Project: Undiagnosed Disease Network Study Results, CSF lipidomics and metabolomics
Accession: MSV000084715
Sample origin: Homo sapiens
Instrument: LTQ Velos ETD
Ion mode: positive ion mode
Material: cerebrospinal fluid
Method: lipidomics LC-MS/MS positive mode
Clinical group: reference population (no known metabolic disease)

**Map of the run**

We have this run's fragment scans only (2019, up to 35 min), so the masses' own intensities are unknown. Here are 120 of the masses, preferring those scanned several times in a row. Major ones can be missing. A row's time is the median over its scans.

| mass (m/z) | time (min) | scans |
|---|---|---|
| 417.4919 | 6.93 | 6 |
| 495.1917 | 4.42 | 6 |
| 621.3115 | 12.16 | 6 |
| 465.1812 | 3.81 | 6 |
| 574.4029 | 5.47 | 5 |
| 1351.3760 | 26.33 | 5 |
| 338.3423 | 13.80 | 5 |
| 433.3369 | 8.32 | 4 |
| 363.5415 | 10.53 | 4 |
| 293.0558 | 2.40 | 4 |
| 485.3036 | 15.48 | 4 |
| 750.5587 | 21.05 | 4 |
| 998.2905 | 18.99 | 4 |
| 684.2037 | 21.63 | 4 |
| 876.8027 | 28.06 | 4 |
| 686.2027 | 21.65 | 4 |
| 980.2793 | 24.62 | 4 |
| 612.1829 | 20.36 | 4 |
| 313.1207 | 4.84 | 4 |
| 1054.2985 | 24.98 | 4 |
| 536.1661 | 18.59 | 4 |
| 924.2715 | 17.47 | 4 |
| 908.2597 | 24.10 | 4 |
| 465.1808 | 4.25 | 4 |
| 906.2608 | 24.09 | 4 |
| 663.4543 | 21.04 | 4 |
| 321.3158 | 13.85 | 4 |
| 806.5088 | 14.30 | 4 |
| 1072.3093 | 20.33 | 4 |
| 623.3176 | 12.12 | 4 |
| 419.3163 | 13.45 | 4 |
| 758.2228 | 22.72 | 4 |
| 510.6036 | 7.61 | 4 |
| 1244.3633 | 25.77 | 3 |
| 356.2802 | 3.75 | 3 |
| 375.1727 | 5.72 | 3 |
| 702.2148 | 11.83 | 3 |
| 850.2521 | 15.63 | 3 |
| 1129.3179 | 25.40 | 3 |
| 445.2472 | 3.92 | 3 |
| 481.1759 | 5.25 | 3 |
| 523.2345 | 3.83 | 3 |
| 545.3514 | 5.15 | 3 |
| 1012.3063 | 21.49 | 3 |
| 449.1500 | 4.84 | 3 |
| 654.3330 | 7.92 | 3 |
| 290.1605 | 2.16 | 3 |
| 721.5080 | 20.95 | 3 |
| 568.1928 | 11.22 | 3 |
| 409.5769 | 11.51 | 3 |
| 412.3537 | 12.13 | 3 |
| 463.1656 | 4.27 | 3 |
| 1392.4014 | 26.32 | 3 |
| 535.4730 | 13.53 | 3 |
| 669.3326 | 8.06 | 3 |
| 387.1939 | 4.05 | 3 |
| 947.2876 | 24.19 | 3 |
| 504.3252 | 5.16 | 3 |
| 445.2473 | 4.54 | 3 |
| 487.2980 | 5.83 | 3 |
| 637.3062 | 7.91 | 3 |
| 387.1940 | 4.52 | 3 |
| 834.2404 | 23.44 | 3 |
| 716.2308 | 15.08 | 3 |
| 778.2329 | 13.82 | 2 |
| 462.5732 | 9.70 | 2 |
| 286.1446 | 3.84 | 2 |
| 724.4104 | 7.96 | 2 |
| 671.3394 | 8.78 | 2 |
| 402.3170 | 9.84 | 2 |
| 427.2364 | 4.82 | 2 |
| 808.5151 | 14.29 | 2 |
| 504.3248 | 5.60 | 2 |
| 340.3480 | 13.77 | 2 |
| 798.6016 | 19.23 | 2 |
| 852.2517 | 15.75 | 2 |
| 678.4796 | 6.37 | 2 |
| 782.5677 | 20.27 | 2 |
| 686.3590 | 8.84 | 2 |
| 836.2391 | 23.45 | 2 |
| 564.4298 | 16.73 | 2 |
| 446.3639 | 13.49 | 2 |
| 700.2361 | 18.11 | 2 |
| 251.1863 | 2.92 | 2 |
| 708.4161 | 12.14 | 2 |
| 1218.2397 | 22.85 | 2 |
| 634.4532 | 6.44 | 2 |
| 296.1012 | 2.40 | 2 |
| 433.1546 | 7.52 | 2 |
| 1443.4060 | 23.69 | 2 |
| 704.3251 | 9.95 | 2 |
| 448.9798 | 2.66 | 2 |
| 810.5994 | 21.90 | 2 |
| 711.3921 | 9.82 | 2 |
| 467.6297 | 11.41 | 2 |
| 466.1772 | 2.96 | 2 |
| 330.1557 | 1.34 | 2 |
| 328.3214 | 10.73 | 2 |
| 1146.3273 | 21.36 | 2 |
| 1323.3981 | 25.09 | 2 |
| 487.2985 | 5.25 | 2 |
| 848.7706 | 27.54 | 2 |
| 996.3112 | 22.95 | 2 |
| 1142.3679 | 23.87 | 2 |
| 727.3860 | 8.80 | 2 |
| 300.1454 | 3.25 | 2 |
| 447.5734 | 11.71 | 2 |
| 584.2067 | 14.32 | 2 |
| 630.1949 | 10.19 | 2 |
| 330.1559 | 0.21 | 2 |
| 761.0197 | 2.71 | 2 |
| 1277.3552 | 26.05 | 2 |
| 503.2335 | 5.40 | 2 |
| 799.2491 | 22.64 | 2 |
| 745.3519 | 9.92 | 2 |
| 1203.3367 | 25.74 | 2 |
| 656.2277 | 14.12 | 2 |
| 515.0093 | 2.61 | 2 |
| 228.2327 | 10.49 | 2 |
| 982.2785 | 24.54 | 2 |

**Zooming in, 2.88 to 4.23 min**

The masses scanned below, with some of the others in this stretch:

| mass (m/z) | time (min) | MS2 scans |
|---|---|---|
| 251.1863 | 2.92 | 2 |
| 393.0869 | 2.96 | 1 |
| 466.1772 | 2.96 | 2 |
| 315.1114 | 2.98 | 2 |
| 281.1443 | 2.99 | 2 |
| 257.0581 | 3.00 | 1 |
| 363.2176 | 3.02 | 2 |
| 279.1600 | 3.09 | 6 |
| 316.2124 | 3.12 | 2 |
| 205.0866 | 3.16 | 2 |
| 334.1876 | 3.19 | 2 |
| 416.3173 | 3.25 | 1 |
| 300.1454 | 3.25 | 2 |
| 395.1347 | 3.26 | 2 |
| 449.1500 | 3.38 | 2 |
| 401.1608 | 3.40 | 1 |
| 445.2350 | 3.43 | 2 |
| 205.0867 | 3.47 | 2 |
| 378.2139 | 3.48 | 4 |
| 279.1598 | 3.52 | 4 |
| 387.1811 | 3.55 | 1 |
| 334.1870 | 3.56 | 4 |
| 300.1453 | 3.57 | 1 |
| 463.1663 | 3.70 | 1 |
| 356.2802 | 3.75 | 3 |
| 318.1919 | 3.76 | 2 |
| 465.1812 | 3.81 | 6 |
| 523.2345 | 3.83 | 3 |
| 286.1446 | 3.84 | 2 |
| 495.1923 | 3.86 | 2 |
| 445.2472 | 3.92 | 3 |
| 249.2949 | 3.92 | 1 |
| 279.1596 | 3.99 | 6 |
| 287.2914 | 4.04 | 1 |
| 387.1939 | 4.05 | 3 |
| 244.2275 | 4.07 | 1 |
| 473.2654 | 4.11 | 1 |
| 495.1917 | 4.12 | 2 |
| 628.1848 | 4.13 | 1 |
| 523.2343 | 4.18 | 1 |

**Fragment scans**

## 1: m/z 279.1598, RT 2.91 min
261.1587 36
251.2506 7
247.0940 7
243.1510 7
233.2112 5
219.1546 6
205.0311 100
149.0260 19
The ion is C16H23O4+. A better scan would help confirm this. Much of the strong signal is not assigned to this ion.

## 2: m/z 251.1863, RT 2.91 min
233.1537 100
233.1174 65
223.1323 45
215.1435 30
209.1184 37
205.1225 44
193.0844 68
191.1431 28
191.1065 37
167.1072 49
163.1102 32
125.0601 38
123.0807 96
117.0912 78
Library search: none. No confident formula. By mass alone: 117.0912 C6H13O2+.

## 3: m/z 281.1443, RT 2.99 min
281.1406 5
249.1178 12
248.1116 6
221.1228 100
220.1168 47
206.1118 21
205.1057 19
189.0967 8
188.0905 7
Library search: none. No confident formula. Neutral losses: CH4O to 249.1178, C2H4O2 to 221.1228, C2H5NO2 to 206.1118.

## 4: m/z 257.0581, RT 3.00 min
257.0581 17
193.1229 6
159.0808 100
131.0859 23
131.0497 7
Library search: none. Tentative formulas, best first: C11H14O5P+ 0.41; C12H14ClO4+ 0.16. Neutral losses: H3PO4 to 159.0808. By mass alone: 131.0859 C10H11+.

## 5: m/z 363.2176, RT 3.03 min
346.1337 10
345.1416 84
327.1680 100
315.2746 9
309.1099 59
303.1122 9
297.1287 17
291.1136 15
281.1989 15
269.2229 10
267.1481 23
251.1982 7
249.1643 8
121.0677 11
The ion is C21H31O5+. A better scan would help confirm this. Much of the strong signal is not assigned to this ion.

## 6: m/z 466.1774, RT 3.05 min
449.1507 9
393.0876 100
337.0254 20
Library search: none. Tentative formulas, best first: C28H24N3O4+ 0.43.

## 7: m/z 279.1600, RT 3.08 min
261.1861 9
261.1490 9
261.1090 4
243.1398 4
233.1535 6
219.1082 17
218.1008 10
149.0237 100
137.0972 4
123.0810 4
Ion C16H23O4+, likely [M+H]+ of C16H22O4; structure open.

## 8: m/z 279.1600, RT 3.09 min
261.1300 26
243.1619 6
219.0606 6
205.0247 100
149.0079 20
The ion is C16H23O4+. A better scan would help confirm this. Much of the strong signal is not assigned to this ion.

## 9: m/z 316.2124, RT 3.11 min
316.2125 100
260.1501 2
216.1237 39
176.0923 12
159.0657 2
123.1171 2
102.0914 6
Tentatively COC(=O)CCC(=O)OCCN1C(C)(C)CC(O)CC1(C)C (C16H29NO5, [M+H]+).
Chance of each structure for C16H29NO5 [M+H]+: COC(=O)CCC(=O)OCCN1C(C)(C)CC(O)CC1(C)C (64%); C=C(CC(=O)OC)OOCCN1C(C)(C)CC(O)CC1(C)C (6%); COC(=O)CCC(=O)OCCN1C(C)(C)CCC(O)C1(C)C (3%); something else (27%)

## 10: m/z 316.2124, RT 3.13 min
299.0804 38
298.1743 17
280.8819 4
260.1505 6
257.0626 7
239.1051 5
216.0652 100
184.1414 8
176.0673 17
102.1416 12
Best ion formula, uncertain: C16H30NO5+. Much of the strong signal is not assigned to this ion.

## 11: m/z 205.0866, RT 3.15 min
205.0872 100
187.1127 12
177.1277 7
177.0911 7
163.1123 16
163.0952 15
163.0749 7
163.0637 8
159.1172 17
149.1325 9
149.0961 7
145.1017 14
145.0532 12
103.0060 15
Best ion formula, uncertain: C12H13O3+. A better scan would help confirm this.

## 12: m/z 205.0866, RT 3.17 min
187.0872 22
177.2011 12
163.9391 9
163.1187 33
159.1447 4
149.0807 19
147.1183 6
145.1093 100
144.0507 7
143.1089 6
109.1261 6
Best ion formula, uncertain: C12H13O3+. A better scan would help confirm this. Much of the strong signal is not assigned to this ion.

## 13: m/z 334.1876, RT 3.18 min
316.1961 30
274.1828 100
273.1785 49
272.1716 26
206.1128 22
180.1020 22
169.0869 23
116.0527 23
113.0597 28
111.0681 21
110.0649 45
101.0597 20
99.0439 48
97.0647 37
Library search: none. No confident formula. By mass alone: 169.0869 C9H13O3+, 113.0597 C6H9O2+, 101.0597 C5H9O2+, 99.0439 C5H7O2+, 97.0647 C6H9O+.

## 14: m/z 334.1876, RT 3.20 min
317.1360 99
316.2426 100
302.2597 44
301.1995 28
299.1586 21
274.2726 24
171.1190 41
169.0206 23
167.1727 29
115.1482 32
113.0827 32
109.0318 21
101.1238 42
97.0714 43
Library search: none. No confident formula. By mass alone: 115.1482 C8H19+, 113.0827 C4H9N4+.

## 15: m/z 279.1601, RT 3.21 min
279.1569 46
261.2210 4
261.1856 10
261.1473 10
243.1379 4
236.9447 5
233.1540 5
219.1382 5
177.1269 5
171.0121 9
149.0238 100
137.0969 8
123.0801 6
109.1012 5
Ion C16H23O4+, likely [M+H]+ of C16H22O4; structure open.
Chance of each structure for C16H22O4 [M+H]+: Dibutyl phthalate, CCCCOC(=O)c1ccccc1C(=O)OCCCC (8%); Diisobutyl phthalate, CC(C)COC(=O)c1ccccc1C(=O)OCC(C)C (3%); something else (89%)

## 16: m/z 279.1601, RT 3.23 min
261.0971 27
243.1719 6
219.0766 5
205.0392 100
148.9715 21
The ion is C16H23O4+. A better scan would help confirm this. Much of the strong signal is not assigned to this ion.

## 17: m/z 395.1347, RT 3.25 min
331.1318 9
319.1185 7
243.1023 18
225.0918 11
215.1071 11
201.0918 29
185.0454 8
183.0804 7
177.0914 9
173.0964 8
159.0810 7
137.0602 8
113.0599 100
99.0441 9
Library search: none. Tentative formulas, best first: C19H23O9+ 0.85. By mass alone: 137.0602 C8H9O2+, 113.0599 C6H9O2+, 99.0441 C5H7O2+.

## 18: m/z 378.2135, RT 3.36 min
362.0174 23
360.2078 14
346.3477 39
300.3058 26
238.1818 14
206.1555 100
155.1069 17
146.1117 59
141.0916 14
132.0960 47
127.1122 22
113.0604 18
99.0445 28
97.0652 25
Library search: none. No confident formula. By mass alone: 155.1069 C9H15O2+, 127.1122 C8H15O+, 113.0604 C6H9O2+, 99.0445 C5H7O2+, 97.0652 C6H9O+.

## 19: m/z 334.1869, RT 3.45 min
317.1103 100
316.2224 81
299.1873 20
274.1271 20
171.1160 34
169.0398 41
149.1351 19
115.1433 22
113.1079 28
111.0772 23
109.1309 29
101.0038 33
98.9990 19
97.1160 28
The ion is C15H28NO7+. A better scan would help confirm this. Much of the strong signal is not assigned to this ion.

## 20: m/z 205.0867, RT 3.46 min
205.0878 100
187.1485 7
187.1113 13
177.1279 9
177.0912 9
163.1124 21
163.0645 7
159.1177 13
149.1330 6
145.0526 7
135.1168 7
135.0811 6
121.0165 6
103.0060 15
Best ion formula, uncertain: C12H13O3+. A better scan would help confirm this.

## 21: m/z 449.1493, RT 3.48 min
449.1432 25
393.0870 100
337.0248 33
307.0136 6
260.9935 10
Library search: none. Tentative formulas, best first: C24H27NaO5P+ 0.21. Neutral losses: C4H8 to 393.0870.

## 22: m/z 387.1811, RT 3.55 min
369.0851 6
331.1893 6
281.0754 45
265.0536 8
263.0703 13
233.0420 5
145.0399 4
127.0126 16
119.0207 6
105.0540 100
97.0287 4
Best ion formula, uncertain: C22H27O6+. A better scan would help confirm this.

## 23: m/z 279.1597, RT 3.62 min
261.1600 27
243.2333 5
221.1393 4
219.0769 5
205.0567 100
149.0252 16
The ion is C16H23O4+. A better scan would help confirm this. Much of the strong signal is not assigned to this ion.

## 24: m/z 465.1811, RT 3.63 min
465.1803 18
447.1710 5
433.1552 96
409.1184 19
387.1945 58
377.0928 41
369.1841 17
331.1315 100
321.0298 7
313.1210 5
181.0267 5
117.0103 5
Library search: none. Tentative formulas, best first: C20H35O8P2+ 0.63. The first would be C20H34O8P2 as [M+H]+. Under C20H35O8P2+: fragments: 433.1552 C19H31O7P2+, 409.1184 C16H27O8P2+, 377.0928 C15H23O7P2+. Neutral losses: CH4O to 433.1552, C4H8 to 409.1184.

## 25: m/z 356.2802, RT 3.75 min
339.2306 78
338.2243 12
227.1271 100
Best ion formula, uncertain: C20H38NO4+. A better scan would help confirm this.

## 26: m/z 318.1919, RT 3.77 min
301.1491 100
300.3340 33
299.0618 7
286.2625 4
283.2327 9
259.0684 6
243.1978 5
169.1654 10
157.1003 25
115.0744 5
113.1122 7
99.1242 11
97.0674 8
The ion is C15H28NO6+. A better scan would help confirm this.

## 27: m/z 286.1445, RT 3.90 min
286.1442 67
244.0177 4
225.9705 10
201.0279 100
The ion is C17H20NO3+. A better scan would help confirm this. Much of the strong signal is not assigned to this ion.

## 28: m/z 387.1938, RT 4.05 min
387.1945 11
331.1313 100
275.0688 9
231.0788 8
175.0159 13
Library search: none. Tentative formulas, best first: C19H32O6P+ 0.55; C24H28NaO3+ 0.08. Neutral losses: C4H8 to 331.1313.

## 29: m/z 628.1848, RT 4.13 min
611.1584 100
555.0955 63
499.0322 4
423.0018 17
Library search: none. Tentative formulas, best first: C22H34N3O18+ 0.55. Neutral losses: NH3 to 611.1584.

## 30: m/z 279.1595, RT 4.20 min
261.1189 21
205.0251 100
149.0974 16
The ion is C16H23O4+. A better scan would help confirm this. Much of the strong signal is not assigned to this ion.

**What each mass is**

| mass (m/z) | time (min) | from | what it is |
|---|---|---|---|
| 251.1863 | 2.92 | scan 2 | no label |
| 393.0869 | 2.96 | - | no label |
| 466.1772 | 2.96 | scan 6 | no label |
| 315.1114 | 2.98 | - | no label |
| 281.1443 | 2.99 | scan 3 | no label |
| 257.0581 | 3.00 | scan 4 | no label |
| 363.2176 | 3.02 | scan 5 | probably C21H31O5+ (the spectrum may be mixed) |
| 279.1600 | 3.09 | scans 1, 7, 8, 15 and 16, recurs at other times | probably C16H22O4 [M+H]+ (perhaps background, or a peak's tail) |
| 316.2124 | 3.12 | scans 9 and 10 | tentatively COC(=O)CCC(=O)OCCN1C(C)(C)CC(O)CC1(C)C, C16H29NO5 [M+H]+, usually a lab contaminant |
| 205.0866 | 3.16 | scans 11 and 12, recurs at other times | tentatively C12H13O3+ (perhaps background, or a peak's tail) |
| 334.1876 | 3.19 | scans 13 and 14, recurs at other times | no label (perhaps background, or a peak's tail) |
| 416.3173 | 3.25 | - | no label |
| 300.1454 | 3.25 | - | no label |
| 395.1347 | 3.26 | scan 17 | no label |
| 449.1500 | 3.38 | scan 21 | no label |
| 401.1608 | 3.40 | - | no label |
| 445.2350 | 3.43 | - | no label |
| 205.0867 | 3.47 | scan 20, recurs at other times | tentatively C12H13O3+ (perhaps background, or a peak's tail) |
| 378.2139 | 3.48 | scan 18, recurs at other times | no label (perhaps background, or a peak's tail) |
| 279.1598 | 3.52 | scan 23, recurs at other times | probably C16H23O4+ (the spectrum may be mixed) (perhaps background, or a peak's tail) |
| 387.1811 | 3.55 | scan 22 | tentatively C22H27O6+ |
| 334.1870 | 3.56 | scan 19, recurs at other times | probably C15H28NO7+ (the spectrum may be mixed) (perhaps background, or a peak's tail) |
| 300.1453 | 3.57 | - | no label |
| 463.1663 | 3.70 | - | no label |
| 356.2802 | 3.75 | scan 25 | tentatively C20H38NO4+ |
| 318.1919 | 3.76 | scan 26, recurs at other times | probably C15H28NO6+ (perhaps background, or a peak's tail) |
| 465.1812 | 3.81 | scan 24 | no label |
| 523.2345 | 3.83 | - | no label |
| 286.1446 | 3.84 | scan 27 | probably C17H20NO3+ (the spectrum may be mixed) |
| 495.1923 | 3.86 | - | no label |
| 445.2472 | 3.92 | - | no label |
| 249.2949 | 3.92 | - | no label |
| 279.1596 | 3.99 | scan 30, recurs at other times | probably C16H23O4+ (the spectrum may be mixed) (perhaps background, or a peak's tail) |
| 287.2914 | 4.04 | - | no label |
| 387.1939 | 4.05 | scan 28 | no label |
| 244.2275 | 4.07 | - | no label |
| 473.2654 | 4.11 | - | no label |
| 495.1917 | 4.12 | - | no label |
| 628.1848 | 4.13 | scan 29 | no label |
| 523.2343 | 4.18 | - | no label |